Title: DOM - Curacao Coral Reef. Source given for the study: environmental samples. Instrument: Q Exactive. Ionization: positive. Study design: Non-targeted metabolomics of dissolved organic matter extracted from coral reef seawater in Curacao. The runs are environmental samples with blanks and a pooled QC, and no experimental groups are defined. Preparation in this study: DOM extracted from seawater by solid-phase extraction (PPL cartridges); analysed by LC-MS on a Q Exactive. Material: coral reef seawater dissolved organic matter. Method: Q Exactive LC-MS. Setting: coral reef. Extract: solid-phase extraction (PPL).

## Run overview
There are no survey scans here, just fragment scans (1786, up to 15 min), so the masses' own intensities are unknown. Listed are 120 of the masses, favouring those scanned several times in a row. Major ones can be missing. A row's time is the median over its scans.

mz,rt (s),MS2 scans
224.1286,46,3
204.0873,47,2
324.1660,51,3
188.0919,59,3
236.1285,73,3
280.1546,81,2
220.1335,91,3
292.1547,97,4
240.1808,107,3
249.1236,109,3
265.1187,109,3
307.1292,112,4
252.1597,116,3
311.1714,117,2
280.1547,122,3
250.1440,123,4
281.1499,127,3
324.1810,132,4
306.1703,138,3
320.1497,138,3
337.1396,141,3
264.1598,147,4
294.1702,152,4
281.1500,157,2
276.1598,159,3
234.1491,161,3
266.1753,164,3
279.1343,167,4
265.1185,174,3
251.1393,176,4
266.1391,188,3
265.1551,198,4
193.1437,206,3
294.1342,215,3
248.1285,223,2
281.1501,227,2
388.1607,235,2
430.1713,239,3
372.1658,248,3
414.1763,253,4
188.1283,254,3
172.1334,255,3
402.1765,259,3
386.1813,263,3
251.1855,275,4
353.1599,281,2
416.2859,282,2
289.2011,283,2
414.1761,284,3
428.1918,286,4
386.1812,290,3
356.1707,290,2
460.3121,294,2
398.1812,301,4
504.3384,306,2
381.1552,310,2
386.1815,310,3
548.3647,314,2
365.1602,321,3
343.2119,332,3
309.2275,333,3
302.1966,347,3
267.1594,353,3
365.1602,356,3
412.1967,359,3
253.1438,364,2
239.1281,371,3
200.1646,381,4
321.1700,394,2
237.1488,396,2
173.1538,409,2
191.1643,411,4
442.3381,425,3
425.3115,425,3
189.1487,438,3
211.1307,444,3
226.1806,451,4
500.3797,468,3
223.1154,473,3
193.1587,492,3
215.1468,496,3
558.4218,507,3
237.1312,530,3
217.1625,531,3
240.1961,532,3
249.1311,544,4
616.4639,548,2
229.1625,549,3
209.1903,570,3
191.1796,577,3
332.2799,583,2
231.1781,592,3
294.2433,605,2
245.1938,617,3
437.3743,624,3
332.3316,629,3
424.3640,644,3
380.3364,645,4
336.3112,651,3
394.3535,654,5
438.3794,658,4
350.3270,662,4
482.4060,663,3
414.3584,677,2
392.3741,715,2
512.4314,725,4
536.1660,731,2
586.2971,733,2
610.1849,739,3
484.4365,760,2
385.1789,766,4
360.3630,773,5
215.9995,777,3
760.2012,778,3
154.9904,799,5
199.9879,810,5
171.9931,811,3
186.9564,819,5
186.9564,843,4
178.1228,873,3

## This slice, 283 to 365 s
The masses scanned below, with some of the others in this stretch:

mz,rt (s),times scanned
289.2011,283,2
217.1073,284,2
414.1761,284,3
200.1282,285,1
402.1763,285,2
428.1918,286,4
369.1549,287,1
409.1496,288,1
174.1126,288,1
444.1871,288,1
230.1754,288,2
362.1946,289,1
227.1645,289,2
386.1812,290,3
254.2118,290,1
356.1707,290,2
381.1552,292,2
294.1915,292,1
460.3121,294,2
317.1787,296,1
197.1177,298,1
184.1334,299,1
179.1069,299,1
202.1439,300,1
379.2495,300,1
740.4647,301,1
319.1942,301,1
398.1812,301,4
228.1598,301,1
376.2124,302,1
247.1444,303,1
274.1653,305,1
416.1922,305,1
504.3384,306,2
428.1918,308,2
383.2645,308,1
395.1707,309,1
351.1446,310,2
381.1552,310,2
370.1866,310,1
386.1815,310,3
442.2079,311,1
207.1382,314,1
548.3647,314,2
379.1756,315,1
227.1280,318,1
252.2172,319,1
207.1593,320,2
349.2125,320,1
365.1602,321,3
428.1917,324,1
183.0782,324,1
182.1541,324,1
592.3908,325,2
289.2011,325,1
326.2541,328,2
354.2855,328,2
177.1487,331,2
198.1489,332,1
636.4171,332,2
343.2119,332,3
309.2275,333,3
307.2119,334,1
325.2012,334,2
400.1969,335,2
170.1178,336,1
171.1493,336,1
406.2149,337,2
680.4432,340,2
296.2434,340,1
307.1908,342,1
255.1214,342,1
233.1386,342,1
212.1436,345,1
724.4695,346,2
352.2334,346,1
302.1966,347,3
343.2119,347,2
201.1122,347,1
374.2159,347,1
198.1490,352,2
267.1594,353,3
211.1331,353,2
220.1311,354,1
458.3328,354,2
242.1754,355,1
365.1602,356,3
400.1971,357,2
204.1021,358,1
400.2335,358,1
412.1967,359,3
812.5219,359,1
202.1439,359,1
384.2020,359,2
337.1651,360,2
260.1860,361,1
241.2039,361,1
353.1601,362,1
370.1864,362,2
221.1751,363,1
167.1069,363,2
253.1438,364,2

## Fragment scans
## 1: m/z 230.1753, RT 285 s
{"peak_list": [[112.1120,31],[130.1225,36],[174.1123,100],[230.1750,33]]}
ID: The ion is C12H24NO3+. (p = 1.00). Likely class: Piperidines.
Fragment ions: m/z 230.1750 C12H24NO3+ precursor; m/z 174.1123 C8H16NO3+; m/z 130.1225 C7H16NO+; m/z 112.1120 C7H14N+

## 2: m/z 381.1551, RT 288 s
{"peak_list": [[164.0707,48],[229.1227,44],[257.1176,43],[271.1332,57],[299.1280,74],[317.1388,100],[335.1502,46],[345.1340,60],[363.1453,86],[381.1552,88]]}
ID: Ion C19H25O8+, likely [M+H]+ of C19H24O8; structure open. (p = 0.96).
Fragment ions: m/z 381.1552 C19H25O8+ precursor; m/z 363.1453 C19H23O7+; m/z 345.1340 C19H21O6+; m/z 335.1502 C18H23O6+; m/z 317.1388 C18H21O5+; m/z 299.1280 C18H19O4+; m/z 271.1332 C17H19O3+; m/z 257.1176 C16H17O3+; m/z 229.1227 C15H17O2+

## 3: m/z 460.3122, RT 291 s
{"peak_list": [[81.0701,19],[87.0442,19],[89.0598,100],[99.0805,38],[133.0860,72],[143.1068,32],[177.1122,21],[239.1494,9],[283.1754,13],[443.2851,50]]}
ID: Ion C20H46NO10+, likely [M+NH4]+ of C20H42O10; structure open. (p = 0.99).
Fragment ions: m/z 443.2851 C20H43O10+; m/z 283.1754 C12H27O7+; m/z 239.1494 C10H23O6+; m/z 177.1122 C8H17O4+; m/z 143.1068 C8H15O2+; m/z 133.0860 C6H13O3+; m/z 99.0805 C6H11O+; m/z 89.0598 C4H9O2+; m/z 87.0442 C4H7O2+; m/z 81.0701 C6H9+

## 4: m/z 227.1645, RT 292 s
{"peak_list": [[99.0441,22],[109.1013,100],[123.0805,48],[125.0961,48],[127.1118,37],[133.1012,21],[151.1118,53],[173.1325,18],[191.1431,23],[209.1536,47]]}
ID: Ion C13H23O3+, likely [M+H]+ of C13H22O3; structure open. (p = 0.90).
Fragment ions: m/z 209.1536 C13H21O2+; m/z 191.1431 C13H19O+; m/z 173.1325 C13H17+; m/z 151.1118 C10H15O+; m/z 133.1012 C10H13+; m/z 127.1118 C8H15O+; m/z 125.0961 C8H13O+; m/z 123.0805 C8H11O+; m/z 109.1013 C8H13+; m/z 99.0441 C5H7O2+
Chance of each structure for C13H22O3 [M+H]+: 19% 6,6-dimethyl-2,5,10-undecanetrione, CC(=O)CCCC(C)(C)C(=O)CCC(C)=O; 81% other

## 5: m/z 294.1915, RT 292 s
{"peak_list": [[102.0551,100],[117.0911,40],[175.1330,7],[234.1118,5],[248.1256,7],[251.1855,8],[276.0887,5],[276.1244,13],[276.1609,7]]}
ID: Tentative formulas, best first: C13H28NO6+ 0.53. If C13H28NO6+: fragments: 251.1855 C12H27O5+, 175.1330 C9H19O3+, 117.0911 C6H13O2+.

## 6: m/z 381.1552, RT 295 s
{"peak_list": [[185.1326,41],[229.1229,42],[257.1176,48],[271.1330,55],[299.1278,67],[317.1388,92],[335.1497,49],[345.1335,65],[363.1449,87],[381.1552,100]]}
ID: The ion is C19H25O8+. (p = 1.00).
Fragment ions: m/z 381.1552 C19H25O8+ precursor; m/z 363.1449 C19H23O7+; m/z 345.1335 C19H21O6+; m/z 335.1497 C18H23O6+; m/z 317.1388 C18H21O5+; m/z 299.1278 C18H19O4+; m/z 271.1330 C17H19O3+; m/z 257.1176 C16H17O3+; m/z 229.1229 C15H17O2+; m/z 185.1326 C14H17+

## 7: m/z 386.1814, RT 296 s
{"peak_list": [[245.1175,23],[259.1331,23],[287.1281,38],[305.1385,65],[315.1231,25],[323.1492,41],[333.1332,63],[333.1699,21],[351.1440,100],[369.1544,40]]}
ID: Ion C18H28NO8+, likely [M+NH4]+ of C18H24O8; structure open. (p = 0.98).
Fragment ions: m/z 369.1544 C18H25O8+; m/z 351.1440 C18H23O7+; m/z 333.1332 C18H21O6+; m/z 323.1492 C17H23O6+; m/z 315.1231 C18H19O5+; m/z 305.1385 C17H21O5+; m/z 287.1281 C17H19O4+; m/z 259.1331 C16H19O3+; m/z 245.1175 C15H17O3+

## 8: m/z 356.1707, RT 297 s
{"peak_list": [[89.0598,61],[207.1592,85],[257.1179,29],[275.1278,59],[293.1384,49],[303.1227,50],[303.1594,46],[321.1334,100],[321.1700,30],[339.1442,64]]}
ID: The ion is C17H26NO7+. (p = 0.99).
Fragment ions: m/z 339.1442 C17H23O7+; m/z 321.1334 C17H21O6+; m/z 303.1227 C17H19O5+; m/z 293.1384 C16H21O5+; m/z 275.1278 C16H19O4+; m/z 257.1179 C16H17O3+; m/z 89.0598 C4H9O2+

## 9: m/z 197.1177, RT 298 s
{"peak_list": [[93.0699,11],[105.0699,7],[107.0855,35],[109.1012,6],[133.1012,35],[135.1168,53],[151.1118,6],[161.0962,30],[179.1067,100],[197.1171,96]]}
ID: [M+H]+ of Loliolide (C11H16O3); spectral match. O1C(=O)C=C2C(C)(C)CC(O)CC12C.
Fragment ions: m/z 197.1171 C11H17O3+ precursor; m/z 179.1067 C11H15O2+; m/z 161.0962 C11H13O+; m/z 151.1118 C10H15O+; m/z 135.1168 C10H15+; m/z 133.1012 C10H13+; m/z 109.1012 C8H13+; m/z 107.0855 C8H11+; m/z 105.0699 C8H9+; m/z 93.0699 C7H9+

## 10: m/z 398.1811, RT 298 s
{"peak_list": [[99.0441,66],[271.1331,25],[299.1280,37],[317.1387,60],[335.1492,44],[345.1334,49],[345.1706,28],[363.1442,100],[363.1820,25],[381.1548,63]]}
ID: The ion is C19H28NO8+. (p = 1.00).
Fragment ions: m/z 381.1548 C19H25O8+; m/z 363.1442 C19H23O7+; m/z 345.1334 C19H21O6+; m/z 335.1492 C18H23O6+; m/z 317.1387 C18H21O5+; m/z 299.1280 C18H19O4+; m/z 271.1331 C17H19O3+; m/z 99.0441 C5H7O2+

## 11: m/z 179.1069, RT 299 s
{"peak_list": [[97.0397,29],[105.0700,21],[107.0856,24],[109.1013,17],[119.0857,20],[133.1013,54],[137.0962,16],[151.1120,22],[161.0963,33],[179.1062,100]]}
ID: Appears at about the same time as scan 9, and together they fit one molecule, C11H16O3, as [M+H]+ there and [M+H-H2O]+ here. So this ion is probably C11H15O2+.
Fragment ions: m/z 179.1062 C11H15O2+ precursor; m/z 161.0963 C11H13O+; m/z 151.1120 C10H15O+; m/z 137.0962 C9H13O+; m/z 133.1013 C10H13+; m/z 119.0857 C9H11+; m/z 109.1013 C8H13+; m/z 107.0856 C8H11+; m/z 105.0700 C8H9+
Chance of each structure: 19% Loliolide, CC1(C)CC(O)CC2(C)OC(=O)C=C12 as [M+H-H2O]+; 4% 4a,7-dimethyl-6,8a-dihydro-5H-chromen-2-one, CC1=CC2OC(=O)C=CC2(C)CC1 as [M+H]+; 77% other

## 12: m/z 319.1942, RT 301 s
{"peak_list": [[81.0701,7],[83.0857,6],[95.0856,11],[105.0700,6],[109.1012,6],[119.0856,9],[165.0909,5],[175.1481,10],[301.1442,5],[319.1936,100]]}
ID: Tentative formulas, best first: C16H31O4S+ 0.89. If right, neutral C16H30O4S, [M+H]+. If C16H31O4S+: fragment formulas: 175.1481 C13H19+, 165.0909 C10H13O2+, 119.0856 C9H11+, 109.1012 C8H13+, 105.0700 C8H9+, 95.0856 C7H11+, 83.0857 C6H11+, 81.0701 C6H9+.

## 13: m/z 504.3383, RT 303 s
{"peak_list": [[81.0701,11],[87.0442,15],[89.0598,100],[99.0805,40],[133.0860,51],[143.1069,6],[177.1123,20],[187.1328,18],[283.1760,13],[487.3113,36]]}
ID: Ion C22H50NO11+, likely [M+NH4]+ of C22H46O11; structure open. (p = 0.97).
Fragment ions: m/z 487.3113 C22H47O11+; m/z 283.1760 C12H27O7+; m/z 187.1328 C10H19O3+; m/z 177.1123 C8H17O4+; m/z 143.1069 C8H15O2+; m/z 133.0860 C6H13O3+; m/z 99.0805 C6H11O+; m/z 89.0598 C4H9O2+; m/z 87.0442 C4H7O2+; m/z 81.0701 C6H9+

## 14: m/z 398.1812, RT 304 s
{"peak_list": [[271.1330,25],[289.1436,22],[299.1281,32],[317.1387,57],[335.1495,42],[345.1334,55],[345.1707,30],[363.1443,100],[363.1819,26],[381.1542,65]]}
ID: The ion is C19H28NO8+. (p = 1.00).
Fragment ions: m/z 381.1542 C19H25O8+; m/z 363.1443 C19H23O7+; m/z 345.1334 C19H21O6+; m/z 335.1495 C18H23O6+; m/z 317.1387 C18H21O5+; m/z 299.1281 C18H19O4+; m/z 289.1436 C17H21O4+; m/z 271.1330 C17H19O3+

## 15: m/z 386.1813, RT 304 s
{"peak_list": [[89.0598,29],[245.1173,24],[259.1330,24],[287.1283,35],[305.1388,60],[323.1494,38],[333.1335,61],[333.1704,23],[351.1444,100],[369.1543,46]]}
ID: Ion C18H28NO8+, likely [M+NH4]+ of C18H24O8; structure open. (p = 0.98).
Fragment ions: m/z 369.1543 C18H25O8+; m/z 351.1444 C18H23O7+; m/z 333.1335 C18H21O6+; m/z 323.1494 C17H23O6+; m/z 305.1388 C17H21O5+; m/z 287.1283 C17H19O4+; m/z 259.1330 C16H19O3+; m/z 245.1173 C15H17O3+; m/z 89.0598 C4H9O2+

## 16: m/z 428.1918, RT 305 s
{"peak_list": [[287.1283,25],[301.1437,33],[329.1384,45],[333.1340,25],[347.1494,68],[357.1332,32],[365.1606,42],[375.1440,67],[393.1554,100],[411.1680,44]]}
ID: Ion C20H30NO9+, likely [M+NH4]+ of C20H26O9; structure open. (p = 0.98).
Fragment ions: m/z 393.1554 C20H25O8+; m/z 375.1440 C20H23O7+; m/z 365.1606 C19H25O7+; m/z 357.1332 C20H21O6+; m/z 347.1494 C19H23O6+; m/z 333.1340 C18H21O6+; m/z 329.1384 C19H21O5+; m/z 301.1437 C18H21O4+; m/z 287.1283 C17H19O4+

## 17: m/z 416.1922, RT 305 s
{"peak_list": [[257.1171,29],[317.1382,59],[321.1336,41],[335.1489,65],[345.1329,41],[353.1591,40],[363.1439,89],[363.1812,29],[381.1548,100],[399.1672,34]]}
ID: Ion C19H30NO9+, likely [M+NH4]+ of C19H26O9; structure open. (p = 0.90).
Fragment ions: m/z 381.1548 C19H25O8+; m/z 363.1439 C19H23O7+; m/z 353.1591 C18H25O7+; m/z 345.1329 C19H21O6+; m/z 335.1489 C18H23O6+; m/z 321.1336 C17H21O6+; m/z 317.1382 C18H21O5+; m/z 257.1171 C16H17O3+

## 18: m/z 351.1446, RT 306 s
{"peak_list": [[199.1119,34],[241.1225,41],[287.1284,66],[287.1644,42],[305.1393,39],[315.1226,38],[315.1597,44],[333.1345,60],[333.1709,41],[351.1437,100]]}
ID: Appears at about the same time as scan 15, and together they fit one molecule, C18H24O8, as [M+NH4]+ there and [M+H-H2O]+ here. So this ion is probably C18H23O7+.
Fragment ions: m/z 351.1437 C18H23O7+ precursor; m/z 333.1345 C18H21O6+; m/z 315.1226 C18H19O5+; m/z 305.1393 C17H21O5+; m/z 287.1284 C17H19O4+; m/z 241.1225 C16H17O2+; m/z 199.1119 C14H15O+

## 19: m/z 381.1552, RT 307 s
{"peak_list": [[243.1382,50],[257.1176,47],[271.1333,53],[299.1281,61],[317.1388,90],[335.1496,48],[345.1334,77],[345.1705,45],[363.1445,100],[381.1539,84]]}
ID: Appears at about the same time as scan 17, and together they fit one molecule, C19H26O9, as [M+NH4]+ there and [M+H-H2O]+ here. So this ion is probably C19H25O8+.
Fragment ions: m/z 381.1539 C19H25O8+ precursor; m/z 363.1445 C19H23O7+; m/z 345.1334 C19H21O6+; m/z 335.1496 C18H23O6+; m/z 317.1388 C18H21O5+; m/z 299.1281 C18H19O4+; m/z 271.1333 C17H19O3+; m/z 257.1176 C16H17O3+; m/z 243.1382 C16H19O2+

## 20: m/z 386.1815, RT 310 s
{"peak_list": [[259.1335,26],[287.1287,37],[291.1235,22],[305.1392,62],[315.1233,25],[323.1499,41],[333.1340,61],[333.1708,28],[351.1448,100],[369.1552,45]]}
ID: Ion C18H28NO8+, likely [M+NH4]+ of C18H24O8; structure open. (p = 0.99).
Fragment ions: m/z 369.1552 C18H25O8+; m/z 351.1448 C18H23O7+; m/z 333.1340 C18H21O6+; m/z 323.1499 C17H23O6+; m/z 315.1233 C18H19O5+; m/z 305.1392 C17H21O5+; m/z 291.1235 C16H19O5+; m/z 287.1287 C17H19O4+; m/z 259.1335 C16H19O3+

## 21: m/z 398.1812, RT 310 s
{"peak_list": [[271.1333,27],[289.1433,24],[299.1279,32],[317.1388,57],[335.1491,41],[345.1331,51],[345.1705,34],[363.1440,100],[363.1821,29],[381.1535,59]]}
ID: Ion C19H28NO8+, likely [M+NH4]+ of C19H24O8; structure open. (p = 0.98).
Fragment ions: m/z 381.1535 C19H25O8+; m/z 363.1440 C19H23O7+; m/z 345.1331 C19H21O6+; m/z 335.1491 C18H23O6+; m/z 317.1388 C18H21O5+; m/z 299.1279 C18H19O4+; m/z 289.1433 C17H21O4+; m/z 271.1333 C17H19O3+

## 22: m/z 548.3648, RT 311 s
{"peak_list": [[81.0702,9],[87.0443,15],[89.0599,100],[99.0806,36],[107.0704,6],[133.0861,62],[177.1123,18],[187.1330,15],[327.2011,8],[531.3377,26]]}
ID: Ion C24H54NO12+, likely [M+NH4]+ of C24H50O12; structure open. (p = 0.99).
Fragment ions: m/z 531.3377 C24H51O12+; m/z 327.2011 C14H31O8+; m/z 187.1330 C10H19O3+; m/z 177.1123 C8H17O4+; m/z 133.0861 C6H13O3+; m/z 107.0704 C4H11O3+; m/z 99.0806 C6H11O+; m/z 89.0599 C4H9O2+; m/z 87.0443 C4H7O2+; m/z 81.0702 C6H9+

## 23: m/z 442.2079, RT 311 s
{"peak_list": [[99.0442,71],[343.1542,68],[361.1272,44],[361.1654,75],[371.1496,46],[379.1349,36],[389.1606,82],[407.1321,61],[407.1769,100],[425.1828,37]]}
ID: The ion is C21H32NO9+. (p = 1.00).
Fragment ions: m/z 389.1606 C21H25O7+; m/z 371.1496 C21H23O6+; m/z 361.1654 C20H25O6+; m/z 361.1272 C19H21O7+; m/z 343.1542 C20H23O5+; m/z 99.0442 C5H7O2+

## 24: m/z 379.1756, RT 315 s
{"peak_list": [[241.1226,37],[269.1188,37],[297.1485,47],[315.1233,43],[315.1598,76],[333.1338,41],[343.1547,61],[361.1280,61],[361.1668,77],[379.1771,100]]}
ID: Ion C20H27O7+, likely [M+H]+ of C20H26O7; structure open. (p = 0.92).
Fragment ions: m/z 379.1771 C20H27O7+ precursor; m/z 343.1547 C20H23O5+; m/z 333.1338 C18H21O6+; m/z 315.1598 C19H23O4+; m/z 315.1233 C18H19O5+; m/z 297.1485 C19H21O3+; m/z 241.1226 C16H17O2+

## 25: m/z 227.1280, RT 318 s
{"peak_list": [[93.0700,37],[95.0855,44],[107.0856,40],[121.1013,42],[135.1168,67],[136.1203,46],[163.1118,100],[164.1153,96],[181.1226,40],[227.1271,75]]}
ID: Ion C12H19O4+, likely [M+H]+ of C12H18O4; structure open. (p = 0.88).
Fragment ions: m/z 227.1271 C12H19O4+ precursor; m/z 181.1226 C11H17O2+; m/z 163.1118 C11H15O+; m/z 135.1168 C10H15+; m/z 121.1013 C9H13+; m/z 107.0856 C8H11+; m/z 95.0855 C7H11+; m/z 93.0700 C7H9+

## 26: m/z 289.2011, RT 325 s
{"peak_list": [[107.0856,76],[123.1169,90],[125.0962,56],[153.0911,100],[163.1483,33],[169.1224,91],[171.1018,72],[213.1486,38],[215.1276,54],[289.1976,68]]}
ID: Tentative formulas, best first: C15H29O5+ 0.84. If right, neutral C15H28O5, [M+H]+. If C15H29O5+: fragments: 215.1276 C11H19O4+, 213.1486 C12H21O3+, 171.1018 C9H15O3+, 169.1224 C10H17O2+, 163.1483 C12H19+, 153.0911 C9H13O2+, 125.0962 C8H13O+, 123.1169 C9H15+, 107.0856 C8H11+.

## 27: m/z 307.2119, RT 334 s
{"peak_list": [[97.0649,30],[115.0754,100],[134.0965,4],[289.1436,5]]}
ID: Ion C15H31O6+, likely [M+H]+ of C15H30O6; structure open. (p = 0.83).
Fragment ions: m/z 115.0754 C6H11O2+; m/z 97.0649 C6H9O+

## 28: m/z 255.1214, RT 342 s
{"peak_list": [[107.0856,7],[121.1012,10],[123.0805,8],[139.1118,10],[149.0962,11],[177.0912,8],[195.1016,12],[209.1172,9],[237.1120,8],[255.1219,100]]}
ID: Ion C11H20NaO5+, likely [M+Na]+ of C11H20O5; structure open. This ion alone may not settle the call. (p = 0.88).
Fragment ions: m/z 255.1219 C11H20NaO5+ precursor; m/z 195.1016 C11H15O3+; m/z 177.0912 C11H13O2+; m/z 149.0962 C10H13O+; m/z 139.1118 C9H15O+; m/z 123.0805 C8H11O+; m/z 121.1012 C9H13+; m/z 107.0856 C8H11+

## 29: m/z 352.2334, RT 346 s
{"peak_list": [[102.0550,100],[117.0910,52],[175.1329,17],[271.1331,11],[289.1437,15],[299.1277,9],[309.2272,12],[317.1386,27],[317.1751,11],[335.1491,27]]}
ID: Ion C16H34NO7+, likely [M+H]+ of C16H33NO7; structure open. (p = 0.87). Likely class: Carboxylic acids and derivatives. A better scan would help confirm this.
Fragment ions: m/z 309.2272 C15H33O6+; m/z 175.1329 C9H19O3+; m/z 117.0910 C6H13O2+; m/z 102.0550 C4H8NO2+

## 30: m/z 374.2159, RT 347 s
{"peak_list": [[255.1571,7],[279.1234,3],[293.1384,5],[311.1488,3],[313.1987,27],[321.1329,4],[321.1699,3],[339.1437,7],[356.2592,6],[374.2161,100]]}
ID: Appears at about the same time as scan 29, and together they fit one molecule, C16H33NO7, as [M+H]+ there and [M+Na]+ here. So this ion is probably C16H33NNaO7+.
Fragment ions: m/z 374.2161 C16H33NNaO7+ precursor; m/z 313.1987 C15H30NaO5+; m/z 255.1571 C12H24NaO4+

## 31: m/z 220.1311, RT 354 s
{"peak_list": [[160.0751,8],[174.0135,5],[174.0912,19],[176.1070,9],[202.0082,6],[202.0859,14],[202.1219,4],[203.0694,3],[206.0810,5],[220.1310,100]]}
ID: The ion is C11H19NNaO2+. This ion alone may not settle the call.

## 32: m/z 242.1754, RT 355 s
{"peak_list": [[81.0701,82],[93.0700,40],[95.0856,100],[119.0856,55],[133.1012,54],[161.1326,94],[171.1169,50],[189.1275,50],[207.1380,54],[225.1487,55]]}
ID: The ion is C13H24NO3+. (p = 0.99).
Fragment ions: m/z 225.1487 C13H21O3+; m/z 207.1380 C13H19O2+; m/z 189.1275 C13H17O+; m/z 171.1169 C13H15+; m/z 161.1326 C12H17+; m/z 133.1012 C10H13+; m/z 119.0856 C9H11+; m/z 95.0856 C7H11+; m/z 93.0700 C7H9+; m/z 81.0701 C6H9+

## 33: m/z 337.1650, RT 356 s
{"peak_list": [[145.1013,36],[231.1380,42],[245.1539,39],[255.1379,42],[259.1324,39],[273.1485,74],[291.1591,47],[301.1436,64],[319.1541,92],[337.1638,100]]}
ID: The ion is C18H25O6+. (p = 1.00).
Fragment ions: m/z 337.1638 C18H25O6+ precursor; m/z 319.1541 C18H23O5+; m/z 301.1436 C18H21O4+; m/z 291.1591 C17H23O4+; m/z 273.1485 C17H21O3+; m/z 259.1324 C16H19O3+; m/z 255.1379 C17H19O2+; m/z 245.1539 C16H21O2+; m/z 231.1380 C15H19O2+; m/z 145.1013 C11H13+

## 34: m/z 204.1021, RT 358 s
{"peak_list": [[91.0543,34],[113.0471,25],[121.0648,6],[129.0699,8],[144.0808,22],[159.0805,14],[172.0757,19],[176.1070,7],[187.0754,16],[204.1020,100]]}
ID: The ion is C12H14NO2+. (p = 1.00).
Fragment ions: m/z 204.1020 C12H14NO2+ precursor; m/z 187.0754 C12H11O2+; m/z 176.1070 C11H14NO+; m/z 172.0757 C11H10NO+; m/z 159.0805 C11H11O+; m/z 144.0808 C10H10N+; m/z 129.0699 C10H9+; m/z 121.0648 C8H9O+; m/z 91.0543 C7H7+

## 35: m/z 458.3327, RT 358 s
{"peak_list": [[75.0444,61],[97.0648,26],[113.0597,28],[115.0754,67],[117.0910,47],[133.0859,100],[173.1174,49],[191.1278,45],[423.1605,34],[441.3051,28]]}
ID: Ion C21H48NO9+, likely [M+NH4]+ of C21H44O9; structure open. (p = 0.97).
Fragment ions: m/z 441.3051 C21H45O9+; m/z 191.1278 C9H19O4+; m/z 173.1174 C9H17O3+; m/z 133.0859 C6H13O3+; m/z 117.0910 C6H13O2+; m/z 115.0754 C6H11O2+; m/z 113.0597 C6H9O2+; m/z 97.0648 C6H9O+; m/z 75.0444 C3H7O2+

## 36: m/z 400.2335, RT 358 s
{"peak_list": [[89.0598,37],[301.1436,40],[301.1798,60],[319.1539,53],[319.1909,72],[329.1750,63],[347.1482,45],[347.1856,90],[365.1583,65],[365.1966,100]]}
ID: Ion C20H34NO7+, likely [M+NH4]+ of C20H30O7; structure open. (p = 0.90).
Fragment ions: m/z 365.1966 C20H29O6+; m/z 347.1856 C20H27O5+; m/z 329.1750 C20H25O4+; m/z 319.1909 C19H27O4+; m/z 319.1539 C18H23O5+; m/z 301.1798 C19H25O3+; m/z 301.1436 C18H21O4+; m/z 89.0598 C4H9O2+

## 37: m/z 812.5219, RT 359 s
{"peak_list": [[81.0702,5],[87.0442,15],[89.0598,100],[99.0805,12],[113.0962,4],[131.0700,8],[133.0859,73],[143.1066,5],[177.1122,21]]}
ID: Ion C36H78NO18+, likely [M+NH4]+ of C36H74O18; structure open. (p = 0.91). Likely class: Organooxygen compounds.
Fragment ions: m/z 177.1122 C8H17O4+; m/z 143.1066 C8H15O2+; m/z 133.0859 C6H13O3+; m/z 131.0700 C6H11O3+; m/z 113.0962 C7H13O+; m/z 99.0805 C6H11O+; m/z 89.0598 C4H9O2+; m/z 87.0442 C4H7O2+; m/z 81.0702 C6H9+

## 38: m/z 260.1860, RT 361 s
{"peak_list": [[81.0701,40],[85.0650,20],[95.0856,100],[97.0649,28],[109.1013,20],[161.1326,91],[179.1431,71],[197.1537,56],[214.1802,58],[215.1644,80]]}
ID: The ion is C13H26NO4+. (p = 0.99).
Fragment ions: m/z 215.1644 C12H23O3+; m/z 214.1802 C12H24NO2+; m/z 197.1537 C12H21O2+; m/z 179.1431 C12H19O+; m/z 161.1326 C12H17+; m/z 109.1013 C8H13+; m/z 97.0649 C6H9O+; m/z 95.0856 C7H11+; m/z 85.0650 C5H9O+; m/z 81.0701 C6H9+

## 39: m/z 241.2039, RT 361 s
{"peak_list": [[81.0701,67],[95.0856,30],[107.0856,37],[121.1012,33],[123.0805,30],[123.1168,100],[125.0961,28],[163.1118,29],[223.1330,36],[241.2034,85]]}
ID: Unassigned.

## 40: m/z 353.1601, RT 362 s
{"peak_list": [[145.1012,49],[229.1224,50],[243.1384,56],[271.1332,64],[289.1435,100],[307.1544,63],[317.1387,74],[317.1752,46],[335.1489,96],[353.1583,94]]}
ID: Ion C18H25O7+, likely [M+H]+ of C18H24O7; structure open. (p = 0.84).
Fragment ions: m/z 353.1583 C18H25O7+ precursor; m/z 335.1489 C18H23O6+; m/z 317.1387 C18H21O5+; m/z 307.1544 C17H23O5+; m/z 289.1435 C17H21O4+; m/z 271.1332 C17H19O3+; m/z 243.1384 C16H19O2+; m/z 229.1224 C15H17O2+; m/z 145.1012 C11H13+

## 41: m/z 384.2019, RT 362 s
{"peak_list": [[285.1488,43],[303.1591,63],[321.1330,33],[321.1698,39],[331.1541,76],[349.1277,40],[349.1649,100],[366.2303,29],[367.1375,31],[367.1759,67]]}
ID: Ion C19H30NO7+, likely [M+NH4]+ of C19H26O7; structure open. (p = 0.98).
Fragment ions: m/z 367.1759 C19H27O7+; m/z 349.1649 C19H25O6+; m/z 331.1541 C19H23O5+; m/z 321.1698 C18H25O5+; m/z 321.1330 C17H21O6+; m/z 303.1591 C18H23O4+; m/z 285.1488 C18H21O3+

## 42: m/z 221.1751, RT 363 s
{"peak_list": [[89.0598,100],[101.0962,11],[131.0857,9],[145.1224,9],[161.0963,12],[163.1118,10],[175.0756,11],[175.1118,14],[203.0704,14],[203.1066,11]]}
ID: Ion C11H25O4+, likely [M+H]+ of C11H24O4; structure open. (p = 0.95).
Fragment ions: m/z 145.1224 C8H17O2+; m/z 101.0962 C6H13O+; m/z 89.0598 C4H9O2+

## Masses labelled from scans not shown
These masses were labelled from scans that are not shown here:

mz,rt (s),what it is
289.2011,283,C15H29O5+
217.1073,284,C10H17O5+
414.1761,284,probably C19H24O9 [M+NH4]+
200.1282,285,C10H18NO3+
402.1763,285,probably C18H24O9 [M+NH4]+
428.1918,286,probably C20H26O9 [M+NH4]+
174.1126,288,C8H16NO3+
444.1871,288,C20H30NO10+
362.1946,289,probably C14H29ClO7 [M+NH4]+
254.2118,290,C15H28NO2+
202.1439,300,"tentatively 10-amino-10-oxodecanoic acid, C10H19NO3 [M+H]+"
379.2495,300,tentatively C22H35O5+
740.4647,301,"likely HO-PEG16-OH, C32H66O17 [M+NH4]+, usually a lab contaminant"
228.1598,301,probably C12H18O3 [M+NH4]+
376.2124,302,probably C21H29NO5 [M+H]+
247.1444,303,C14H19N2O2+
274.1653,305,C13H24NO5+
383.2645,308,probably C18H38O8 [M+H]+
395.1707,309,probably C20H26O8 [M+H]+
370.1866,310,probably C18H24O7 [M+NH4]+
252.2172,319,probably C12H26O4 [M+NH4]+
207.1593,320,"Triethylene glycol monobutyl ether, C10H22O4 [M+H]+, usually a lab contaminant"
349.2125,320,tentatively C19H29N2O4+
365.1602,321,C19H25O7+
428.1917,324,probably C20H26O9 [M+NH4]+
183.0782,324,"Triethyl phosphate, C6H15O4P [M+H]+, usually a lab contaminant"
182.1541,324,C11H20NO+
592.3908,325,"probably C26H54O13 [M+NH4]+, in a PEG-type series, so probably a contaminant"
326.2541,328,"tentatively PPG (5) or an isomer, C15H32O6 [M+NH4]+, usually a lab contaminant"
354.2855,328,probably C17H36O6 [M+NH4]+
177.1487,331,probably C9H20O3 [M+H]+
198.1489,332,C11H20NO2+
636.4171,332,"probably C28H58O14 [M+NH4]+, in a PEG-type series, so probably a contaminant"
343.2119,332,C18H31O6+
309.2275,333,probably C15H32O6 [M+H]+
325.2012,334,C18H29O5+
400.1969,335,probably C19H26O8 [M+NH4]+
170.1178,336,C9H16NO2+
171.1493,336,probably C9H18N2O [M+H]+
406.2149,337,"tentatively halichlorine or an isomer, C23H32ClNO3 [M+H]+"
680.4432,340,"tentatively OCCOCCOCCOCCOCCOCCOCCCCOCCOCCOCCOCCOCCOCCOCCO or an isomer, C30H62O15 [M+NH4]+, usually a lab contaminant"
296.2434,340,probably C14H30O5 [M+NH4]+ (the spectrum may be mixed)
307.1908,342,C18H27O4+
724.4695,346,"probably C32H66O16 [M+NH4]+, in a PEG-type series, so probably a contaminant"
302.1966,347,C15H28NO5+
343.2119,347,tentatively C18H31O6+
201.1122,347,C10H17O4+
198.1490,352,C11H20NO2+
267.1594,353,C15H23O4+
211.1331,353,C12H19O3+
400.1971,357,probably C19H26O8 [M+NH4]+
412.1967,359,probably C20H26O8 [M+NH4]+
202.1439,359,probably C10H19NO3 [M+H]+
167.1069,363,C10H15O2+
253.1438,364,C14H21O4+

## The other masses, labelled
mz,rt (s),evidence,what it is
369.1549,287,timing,probably [M+H]+ of the molecule that gives 386.1812 (C18H24O8)
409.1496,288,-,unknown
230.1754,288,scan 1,C12H24NO3+
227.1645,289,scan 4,probably C13H22O3 [M+H]+
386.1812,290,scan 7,probably C18H24O8 [M+NH4]+
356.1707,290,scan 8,C17H26NO7+
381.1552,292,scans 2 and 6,probably C19H24O8 [M+H]+
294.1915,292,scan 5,unknown
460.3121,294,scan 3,"probably C20H42O10 [M+NH4]+, in a PEG-type series, so probably a contaminant"
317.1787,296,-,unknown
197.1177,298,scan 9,"putatively Loliolide, C11H16O3 [M+H]+"
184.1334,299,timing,probably [M+H-H2O]+ of the molecule that gives 202.1439 (tentatively 10-amino-10-oxodecanoic acid)
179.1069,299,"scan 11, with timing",probably [M+H-H2O]+ of the molecule that gives 197.1177 (putatively Loliolide)
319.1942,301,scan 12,unknown
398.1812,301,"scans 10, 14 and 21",probably C19H24O8 [M+NH4]+
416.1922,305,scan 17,probably C19H26O9 [M+NH4]+
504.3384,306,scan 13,"probably C22H46O11 [M+NH4]+, in a PEG-type series, so probably a contaminant"
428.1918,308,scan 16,probably C20H26O9 [M+NH4]+
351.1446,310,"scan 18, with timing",probably [M+H-H2O]+ of the molecule that gives 386.1815 (C18H24O8)
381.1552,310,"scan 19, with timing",probably [M+H-H2O]+ of the molecule that gives 416.1922 (C19H26O9)
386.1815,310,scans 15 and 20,probably C18H24O8 [M+NH4]+
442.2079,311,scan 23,C21H32NO9+
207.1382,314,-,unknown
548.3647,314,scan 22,"probably C24H50O12 [M+NH4]+, in a PEG-type series, so probably a contaminant"
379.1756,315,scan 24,probably C20H26O7 [M+H]+
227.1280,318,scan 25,probably C12H18O4 [M+H]+
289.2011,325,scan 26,unknown
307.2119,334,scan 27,probably C15H30O6 [M+H]+
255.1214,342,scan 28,probably C11H20O5 [M+Na]+
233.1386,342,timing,probably [M+H]+ of the molecule that gives 255.1214 (C11H20O5)
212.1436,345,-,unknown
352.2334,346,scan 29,probably C16H33NO7 [M+H]+
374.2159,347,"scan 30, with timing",probably [M+Na]+ of the molecule that gives 352.2334 (C16H33NO7)
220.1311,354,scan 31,probably C11H19NNaO2+
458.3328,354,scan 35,probably C21H44O9 [M+NH4]+
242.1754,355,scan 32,C13H24NO3+
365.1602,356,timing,probably [M+H-H2O]+ of the molecule that gives 400.1971 (C19H26O8)
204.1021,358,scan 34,C12H14NO2+
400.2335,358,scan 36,probably C20H30O7 [M+NH4]+
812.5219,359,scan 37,probably C36H74O18 [M+NH4]+
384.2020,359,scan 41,probably C19H26O7 [M+NH4]+
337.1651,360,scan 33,C18H25O6+
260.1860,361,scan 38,C13H26NO4+
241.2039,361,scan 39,unknown
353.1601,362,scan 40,probably C18H24O7 [M+H]+
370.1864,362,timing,probably [M+NH4]+ of the molecule that gives 353.1601 (C18H24O7)
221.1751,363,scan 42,probably C11H24O4 [M+H]+

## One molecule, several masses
- At 290 s, 2 masses probably come from one molecule, C18H24O8: 386.1812 [M+NH4]+ and 369.1549 [M+H]+.
- At 298 s, 2 masses probably come from one molecule, putatively Loliolide (C11H16O3): 197.1177 [M+H]+ and 179.1069 [M+H-H2O]+.
- At 300 s, 2 masses probably come from one molecule, tentatively 10-amino-10-oxodecanoic acid (C10H19NO3): 202.1439 [M+H]+ and 184.1334 [M+H-H2O]+.
- At 305 s, 2 masses probably come from one molecule, C19H26O9: 416.1922 [M+NH4]+ and 381.1552 [M+H-H2O]+.
- At 310 s, 2 masses probably come from one molecule, C18H24O8: 386.1815 [M+NH4]+ and 351.1446 [M+H-H2O]+.
- At 342 s, 2 masses probably come from one molecule, C11H20O5: 255.1214 [M+Na]+ and 233.1386 [M+H]+.
- At 346 s, 2 masses probably come from one molecule, C16H33NO7: 352.2334 [M+H]+ and 374.2159 [M+Na]+.
- At 357 s, 2 masses probably come from one molecule, C19H26O8: 400.1971 [M+NH4]+ and 365.1602 [M+H-H2O]+.
- At 362 s, 2 masses probably come from one molecule, C18H24O7: 353.1601 [M+H]+ and 370.1864 [M+NH4]+.